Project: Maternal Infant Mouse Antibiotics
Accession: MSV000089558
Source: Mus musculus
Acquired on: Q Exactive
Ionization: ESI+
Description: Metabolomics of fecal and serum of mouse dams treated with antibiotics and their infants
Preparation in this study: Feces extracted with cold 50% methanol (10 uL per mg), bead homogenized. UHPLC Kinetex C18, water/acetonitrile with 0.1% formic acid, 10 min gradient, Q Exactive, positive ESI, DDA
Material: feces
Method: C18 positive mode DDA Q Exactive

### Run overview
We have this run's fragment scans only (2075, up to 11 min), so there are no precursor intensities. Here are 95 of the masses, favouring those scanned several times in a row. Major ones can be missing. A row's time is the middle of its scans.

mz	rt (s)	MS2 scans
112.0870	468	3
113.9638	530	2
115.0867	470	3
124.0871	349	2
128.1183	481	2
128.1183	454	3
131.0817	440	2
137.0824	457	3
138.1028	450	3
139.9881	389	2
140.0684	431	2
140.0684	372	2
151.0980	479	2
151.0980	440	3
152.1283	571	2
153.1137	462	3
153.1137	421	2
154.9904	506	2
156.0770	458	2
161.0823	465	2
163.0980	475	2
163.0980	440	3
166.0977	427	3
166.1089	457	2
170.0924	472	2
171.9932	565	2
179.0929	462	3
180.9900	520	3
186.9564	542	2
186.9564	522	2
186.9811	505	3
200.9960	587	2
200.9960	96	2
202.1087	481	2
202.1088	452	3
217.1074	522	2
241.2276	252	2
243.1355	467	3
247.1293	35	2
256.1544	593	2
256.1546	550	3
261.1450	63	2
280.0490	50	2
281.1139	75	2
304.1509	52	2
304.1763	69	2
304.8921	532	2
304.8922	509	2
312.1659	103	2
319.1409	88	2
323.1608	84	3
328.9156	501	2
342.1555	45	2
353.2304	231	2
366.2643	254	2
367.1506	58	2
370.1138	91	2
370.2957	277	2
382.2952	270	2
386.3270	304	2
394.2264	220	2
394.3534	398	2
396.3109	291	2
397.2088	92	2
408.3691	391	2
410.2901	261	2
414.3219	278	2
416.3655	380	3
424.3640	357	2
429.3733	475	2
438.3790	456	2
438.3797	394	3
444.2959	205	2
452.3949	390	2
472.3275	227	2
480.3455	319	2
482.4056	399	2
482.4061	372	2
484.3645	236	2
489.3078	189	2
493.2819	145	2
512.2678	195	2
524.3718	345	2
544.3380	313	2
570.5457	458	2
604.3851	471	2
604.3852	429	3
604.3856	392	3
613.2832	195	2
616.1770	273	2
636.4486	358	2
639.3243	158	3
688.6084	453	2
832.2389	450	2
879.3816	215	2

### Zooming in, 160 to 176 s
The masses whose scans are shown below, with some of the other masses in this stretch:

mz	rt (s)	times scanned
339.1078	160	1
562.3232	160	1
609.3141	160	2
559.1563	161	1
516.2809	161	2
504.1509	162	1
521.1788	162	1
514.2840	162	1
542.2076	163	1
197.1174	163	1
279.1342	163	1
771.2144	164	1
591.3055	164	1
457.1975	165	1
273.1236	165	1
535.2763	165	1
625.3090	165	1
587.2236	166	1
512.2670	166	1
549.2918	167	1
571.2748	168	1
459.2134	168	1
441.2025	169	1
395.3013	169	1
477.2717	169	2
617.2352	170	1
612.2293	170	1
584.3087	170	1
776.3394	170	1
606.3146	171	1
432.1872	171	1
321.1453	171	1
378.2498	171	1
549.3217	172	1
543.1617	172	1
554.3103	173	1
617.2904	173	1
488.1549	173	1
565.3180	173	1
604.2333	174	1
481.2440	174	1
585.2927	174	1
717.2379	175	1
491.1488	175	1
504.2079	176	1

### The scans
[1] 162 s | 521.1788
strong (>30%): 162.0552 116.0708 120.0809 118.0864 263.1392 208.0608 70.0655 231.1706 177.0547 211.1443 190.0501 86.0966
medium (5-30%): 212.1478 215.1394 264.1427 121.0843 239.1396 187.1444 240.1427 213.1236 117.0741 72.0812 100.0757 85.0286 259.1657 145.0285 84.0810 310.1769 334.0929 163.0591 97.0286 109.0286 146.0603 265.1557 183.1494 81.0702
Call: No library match. Formula: undetermined. Low-mass fragments fit 120.0809 C8H10N+, 118.0864 C5H12NO2+, 116.0708 C5H10NO2+, 86.0966 C5H12N+, 70.0655 C4H8N+. Often a marker: 120.0809 (phenylalanine immonium), 86.0966 (leucine or isoleucine immonium), 70.0655 (proline immonium); isomers are possible.

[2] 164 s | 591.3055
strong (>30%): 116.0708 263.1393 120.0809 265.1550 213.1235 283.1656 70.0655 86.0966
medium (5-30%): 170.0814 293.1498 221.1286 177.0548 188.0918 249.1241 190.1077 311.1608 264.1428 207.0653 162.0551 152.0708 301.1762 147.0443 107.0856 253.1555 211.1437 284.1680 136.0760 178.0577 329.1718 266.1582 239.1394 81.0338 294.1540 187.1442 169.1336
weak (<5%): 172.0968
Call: Ion formula probably C29H43N4O9+. Another ion of the same compound would help confirm this.

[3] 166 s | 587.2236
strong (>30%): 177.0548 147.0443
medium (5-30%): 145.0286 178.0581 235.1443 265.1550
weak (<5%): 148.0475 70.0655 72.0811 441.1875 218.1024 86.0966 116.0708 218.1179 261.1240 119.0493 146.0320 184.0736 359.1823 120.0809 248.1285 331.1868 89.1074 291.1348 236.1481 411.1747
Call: Assigned ions: 177.0548 C10H9O3+, 147.0443 C9H7O2+. Composition C29H35N2O11+; not identified further.

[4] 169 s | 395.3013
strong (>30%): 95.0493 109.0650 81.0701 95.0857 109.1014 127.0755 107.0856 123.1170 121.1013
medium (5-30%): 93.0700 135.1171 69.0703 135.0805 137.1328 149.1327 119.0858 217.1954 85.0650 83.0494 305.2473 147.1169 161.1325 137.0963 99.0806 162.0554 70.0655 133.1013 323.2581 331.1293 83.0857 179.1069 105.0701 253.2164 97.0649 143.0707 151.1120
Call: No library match. Formula: undetermined. Low-mass fragments fit 109.1014 C8H13+, 109.0650 C7H9O+, 95.0857 C7H11+, 95.0493 C6H7O+, 81.0701 C6H9+.

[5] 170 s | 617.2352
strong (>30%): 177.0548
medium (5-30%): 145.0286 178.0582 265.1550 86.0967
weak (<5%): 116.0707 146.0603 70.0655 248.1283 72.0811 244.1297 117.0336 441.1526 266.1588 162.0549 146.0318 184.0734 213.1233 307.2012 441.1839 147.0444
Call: Peaks explained: 177.0548 C10H9O3+, 145.0286 C9H5O2+. Composition C30H37N2O12+; not identified further.

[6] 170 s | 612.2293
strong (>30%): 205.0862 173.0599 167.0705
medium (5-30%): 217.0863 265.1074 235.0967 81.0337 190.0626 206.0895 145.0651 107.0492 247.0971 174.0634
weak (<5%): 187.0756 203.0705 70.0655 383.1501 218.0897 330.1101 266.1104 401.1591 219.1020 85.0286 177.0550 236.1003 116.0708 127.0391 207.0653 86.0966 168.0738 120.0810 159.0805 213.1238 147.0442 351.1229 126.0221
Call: Peaks explained: 217.0863 C13H13O3+, 205.0862 C12H13O3+, 173.0599 C11H9O2+, 167.0705 C9H11O3+. C28H38NO14+; most likely C28H34O14 as [M+NH4]+. No structure assigned.
Chance of each structure for C28H34O14 [M+NH4]+: COc1cc(C2OCC3C(c4cc(OC)c(OC5OC(C(=O)O)C(O)C(O)C5O)c(OC)c4)OCC23)cc(OC)c1O (in silico) (0.10) | not listed (0.90)

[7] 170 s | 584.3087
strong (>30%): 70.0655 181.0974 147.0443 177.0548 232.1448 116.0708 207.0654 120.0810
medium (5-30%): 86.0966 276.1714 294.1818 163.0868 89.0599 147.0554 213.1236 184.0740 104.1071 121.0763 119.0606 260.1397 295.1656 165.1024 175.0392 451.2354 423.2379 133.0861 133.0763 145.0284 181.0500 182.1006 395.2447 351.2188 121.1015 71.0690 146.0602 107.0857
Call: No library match. Tentative formulas, best first: C30H42N5O7+, score 0.26. Low-mass fragments fit 120.0810 C8H10N+, 116.0708 C5H10NO2+, 89.0599 C4H9O2+, 86.0966 C5H12N+, 70.0655 C4H8N+. Often a marker: 120.0810 (phenylalanine immonium), 89.0599 (polyethylene glycol unit), 70.0655 (proline immonium); isomers are possible.

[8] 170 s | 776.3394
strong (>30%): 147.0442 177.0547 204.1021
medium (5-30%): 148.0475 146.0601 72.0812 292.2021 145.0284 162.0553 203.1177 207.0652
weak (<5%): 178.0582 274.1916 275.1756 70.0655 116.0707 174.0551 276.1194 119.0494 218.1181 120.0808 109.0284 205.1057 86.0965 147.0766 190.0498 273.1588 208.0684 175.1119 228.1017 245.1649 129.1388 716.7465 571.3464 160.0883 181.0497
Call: Assigned product ions: 177.0547 C10H9O3+, 147.0442 C9H7O2+. Composition C41H50N3O12+; not identified further.

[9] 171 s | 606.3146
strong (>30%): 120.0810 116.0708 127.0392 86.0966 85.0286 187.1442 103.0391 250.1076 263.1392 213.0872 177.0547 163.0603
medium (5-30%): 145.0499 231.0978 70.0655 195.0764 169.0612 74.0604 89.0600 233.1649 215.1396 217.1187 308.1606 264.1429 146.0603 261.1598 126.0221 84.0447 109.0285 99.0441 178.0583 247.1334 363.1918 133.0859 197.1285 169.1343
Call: C29H44N5O9+; most likely C29H43N5O9 as [M+H]+. No structure assigned. This scan alone may not settle the call.
Chance of each structure for C29H43N5O9 [M+H]+: CC(C)CC(NC(=O)C(NC(=O)CCC(N)C(=O)O)C(C)O)C(=O)NC(Cc1ccccc1)C(=O)N1CCCC1C(=O)O (in silico) (0.10) | CC(C)CC(NC(=O)C(NC(=O)C(N)CCC(=O)O)C(C)O)C(=O)NC(Cc1ccccc1)C(=O)N1CCCC1C(=O)O (in silico) (0.05) | not listed (0.85)

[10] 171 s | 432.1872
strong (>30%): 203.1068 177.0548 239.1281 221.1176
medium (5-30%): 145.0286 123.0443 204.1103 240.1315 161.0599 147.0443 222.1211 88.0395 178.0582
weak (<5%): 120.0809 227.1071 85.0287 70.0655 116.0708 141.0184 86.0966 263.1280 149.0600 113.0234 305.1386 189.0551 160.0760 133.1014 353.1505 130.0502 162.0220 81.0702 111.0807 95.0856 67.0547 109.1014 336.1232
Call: C19H30NO10+; most likely C19H26O10 as [M+NH4]+. No structure assigned.

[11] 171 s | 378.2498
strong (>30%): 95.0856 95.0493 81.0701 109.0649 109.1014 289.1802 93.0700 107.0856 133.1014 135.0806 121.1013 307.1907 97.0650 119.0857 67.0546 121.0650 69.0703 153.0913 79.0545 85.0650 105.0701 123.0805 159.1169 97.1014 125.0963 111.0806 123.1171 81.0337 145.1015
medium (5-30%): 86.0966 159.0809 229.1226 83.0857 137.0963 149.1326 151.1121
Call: Fragments: 289.1802 C18H25O3+, 109.1014 C8H13+, 109.0649 C7H9O+, 95.0856 C7H11+, 95.0493 C6H7O+, 81.0701 C6H9+. Ion formula probably C18H36NO7+.

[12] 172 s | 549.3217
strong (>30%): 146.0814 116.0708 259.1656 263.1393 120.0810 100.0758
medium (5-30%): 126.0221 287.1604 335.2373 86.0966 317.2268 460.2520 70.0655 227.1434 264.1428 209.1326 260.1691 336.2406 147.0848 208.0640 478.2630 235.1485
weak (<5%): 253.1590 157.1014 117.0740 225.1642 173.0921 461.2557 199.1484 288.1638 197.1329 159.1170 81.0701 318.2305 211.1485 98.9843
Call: Ion formula probably C26H49N2O8S+. Another ion of the same compound would help confirm this.

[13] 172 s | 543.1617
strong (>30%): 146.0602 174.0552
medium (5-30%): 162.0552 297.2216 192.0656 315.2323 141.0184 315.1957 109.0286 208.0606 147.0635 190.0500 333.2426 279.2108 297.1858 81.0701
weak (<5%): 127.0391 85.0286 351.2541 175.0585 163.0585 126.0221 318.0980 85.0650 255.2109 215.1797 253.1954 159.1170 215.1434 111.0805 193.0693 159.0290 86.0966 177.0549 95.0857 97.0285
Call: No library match. Formula: undetermined. Low-mass fragments fit 141.0184 C6H5O4+, 109.0286 C6H5O2+, 81.0701 C6H9+.

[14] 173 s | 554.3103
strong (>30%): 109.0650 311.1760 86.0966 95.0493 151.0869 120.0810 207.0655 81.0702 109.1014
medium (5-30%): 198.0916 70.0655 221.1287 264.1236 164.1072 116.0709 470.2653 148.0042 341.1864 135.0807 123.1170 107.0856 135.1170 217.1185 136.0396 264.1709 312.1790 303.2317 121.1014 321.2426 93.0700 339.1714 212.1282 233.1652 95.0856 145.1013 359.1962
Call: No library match. Formula: undetermined. Low-mass fragments fit 151.0869 C8H11N2O+, 120.0810 C8H10N+, 109.0650 C7H9O+, 95.0493 C6H7O+, 86.0966 C5H12N+. Often a marker: 120.0810 (phenylalanine immonium), 86.0966 (leucine or isoleucine immonium); isomers are possible.

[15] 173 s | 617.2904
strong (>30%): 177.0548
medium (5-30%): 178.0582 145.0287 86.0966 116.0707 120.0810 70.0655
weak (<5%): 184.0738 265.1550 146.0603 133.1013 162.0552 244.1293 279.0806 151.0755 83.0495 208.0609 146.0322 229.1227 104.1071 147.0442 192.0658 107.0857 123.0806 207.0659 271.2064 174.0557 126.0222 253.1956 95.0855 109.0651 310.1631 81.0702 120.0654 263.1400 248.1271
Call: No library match. Formula: undetermined. Low-mass fragments fit 120.0810 C8H10N+, 116.0707 C5H10NO2+, 86.0966 C5H12N+, 70.0655 C4H8N+.

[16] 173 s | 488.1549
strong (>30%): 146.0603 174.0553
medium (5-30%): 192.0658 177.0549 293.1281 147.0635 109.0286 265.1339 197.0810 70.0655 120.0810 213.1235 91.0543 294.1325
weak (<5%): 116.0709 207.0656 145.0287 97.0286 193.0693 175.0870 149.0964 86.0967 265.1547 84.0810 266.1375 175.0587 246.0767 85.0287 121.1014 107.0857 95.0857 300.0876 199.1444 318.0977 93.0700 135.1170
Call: Fragment formulas: 174.0553 C10H8NO2+, 146.0603 C9H8NO+. C24H26NO10+; most likely C24H25NO10 as [M+H]+. No structure assigned.

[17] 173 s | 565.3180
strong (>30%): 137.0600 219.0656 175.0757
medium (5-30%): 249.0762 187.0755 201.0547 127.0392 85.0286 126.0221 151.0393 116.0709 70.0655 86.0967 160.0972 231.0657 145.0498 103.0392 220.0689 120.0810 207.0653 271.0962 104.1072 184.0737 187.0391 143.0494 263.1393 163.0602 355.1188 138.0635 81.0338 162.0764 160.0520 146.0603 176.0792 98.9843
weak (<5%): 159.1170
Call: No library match. Formula: undetermined. Low-mass fragments fit 137.0600 C8H9O2+, 127.0392 C6H7O3+, 116.0709 C5H10NO2+, 85.0286 C4H5O2+, 70.0655 C4H8N+.

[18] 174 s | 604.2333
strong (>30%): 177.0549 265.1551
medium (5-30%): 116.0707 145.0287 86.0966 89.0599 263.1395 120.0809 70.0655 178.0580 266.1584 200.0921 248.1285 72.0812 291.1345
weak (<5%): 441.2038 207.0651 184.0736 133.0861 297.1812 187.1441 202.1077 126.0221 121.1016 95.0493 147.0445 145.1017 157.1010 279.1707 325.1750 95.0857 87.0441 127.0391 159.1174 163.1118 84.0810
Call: Assigned product ions: 265.1551 C14H21N2O3+, 177.0549 C10H9O3+. C29H38N3O9S+; most likely C29H37N3O9S as [M+H]+. No structure assigned.
Chance of each structure for C29H37N3O9S [M+H]+: COc1cc(C=CC(=O)NCCCCNC(=O)CC(SCC(NC(C)=O)C(=O)O)c2ccc(O)c(OC)c2)ccc1O (in silico) (0.20) | not listed (0.80)

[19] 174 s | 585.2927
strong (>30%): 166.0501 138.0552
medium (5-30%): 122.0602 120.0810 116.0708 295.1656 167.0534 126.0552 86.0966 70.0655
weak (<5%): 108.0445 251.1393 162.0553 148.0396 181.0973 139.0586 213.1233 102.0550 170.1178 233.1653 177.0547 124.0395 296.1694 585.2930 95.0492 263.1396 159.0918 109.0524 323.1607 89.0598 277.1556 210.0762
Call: Ion formula probably C30H41N4O8+. Another ion of the same compound would help confirm this.

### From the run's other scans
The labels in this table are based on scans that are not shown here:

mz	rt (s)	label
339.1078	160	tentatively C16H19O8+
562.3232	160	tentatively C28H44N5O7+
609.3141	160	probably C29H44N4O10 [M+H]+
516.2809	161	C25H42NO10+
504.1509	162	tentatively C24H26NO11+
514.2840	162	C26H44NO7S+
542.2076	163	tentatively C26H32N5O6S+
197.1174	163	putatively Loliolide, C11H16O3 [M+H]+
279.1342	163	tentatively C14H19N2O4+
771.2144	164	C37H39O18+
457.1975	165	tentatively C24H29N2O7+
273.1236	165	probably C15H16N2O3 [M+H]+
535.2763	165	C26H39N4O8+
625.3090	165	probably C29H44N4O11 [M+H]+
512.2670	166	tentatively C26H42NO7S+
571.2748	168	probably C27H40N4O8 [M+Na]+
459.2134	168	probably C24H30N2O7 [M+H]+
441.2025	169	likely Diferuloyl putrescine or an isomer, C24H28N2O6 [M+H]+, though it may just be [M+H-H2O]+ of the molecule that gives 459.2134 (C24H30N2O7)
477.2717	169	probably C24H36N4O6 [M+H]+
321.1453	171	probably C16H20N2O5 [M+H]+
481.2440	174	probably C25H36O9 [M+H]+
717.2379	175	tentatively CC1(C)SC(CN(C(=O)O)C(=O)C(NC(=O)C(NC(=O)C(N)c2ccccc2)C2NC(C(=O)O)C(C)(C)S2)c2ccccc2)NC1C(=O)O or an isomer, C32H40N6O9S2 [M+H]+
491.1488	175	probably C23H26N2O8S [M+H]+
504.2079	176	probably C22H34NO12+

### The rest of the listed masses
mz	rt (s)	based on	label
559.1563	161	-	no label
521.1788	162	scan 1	no label
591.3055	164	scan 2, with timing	probably [M+H-H2O]+ of the molecule that gives 609.3141 (C29H44N4O10)
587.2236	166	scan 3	C29H35N2O11+
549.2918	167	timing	probably [M+H]+ of the molecule that gives 571.2748 (C27H40N4O8)
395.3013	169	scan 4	no label
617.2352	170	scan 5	C30H37N2O12+
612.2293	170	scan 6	probably C28H34O14 [M+NH4]+
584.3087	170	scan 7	no label
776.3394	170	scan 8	C41H50N3O12+
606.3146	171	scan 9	probably C29H43N5O9 [M+H]+
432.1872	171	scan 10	probably C19H26O10 [M+NH4]+
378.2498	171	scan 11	tentatively C18H36NO7+
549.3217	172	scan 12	tentatively C26H49N2O8S+
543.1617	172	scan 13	no label
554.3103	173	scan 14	no label
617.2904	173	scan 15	no label
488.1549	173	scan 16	probably C24H25NO10 [M+H]+
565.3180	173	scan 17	no label
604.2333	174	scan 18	probably C29H37N3O9S [M+H]+
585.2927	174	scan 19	tentatively C30H41N4O8+

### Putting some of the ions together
- At 160 s, 2 masses probably come from one molecule, C29H44N4O10: 609.3141 [M+H]+ and 591.3055 [M+H-H2O]+.
- At 168 s, 2 masses probably come from one molecule, C27H40N4O8: 571.2748 [M+Na]+ and 549.2918 [M+H]+.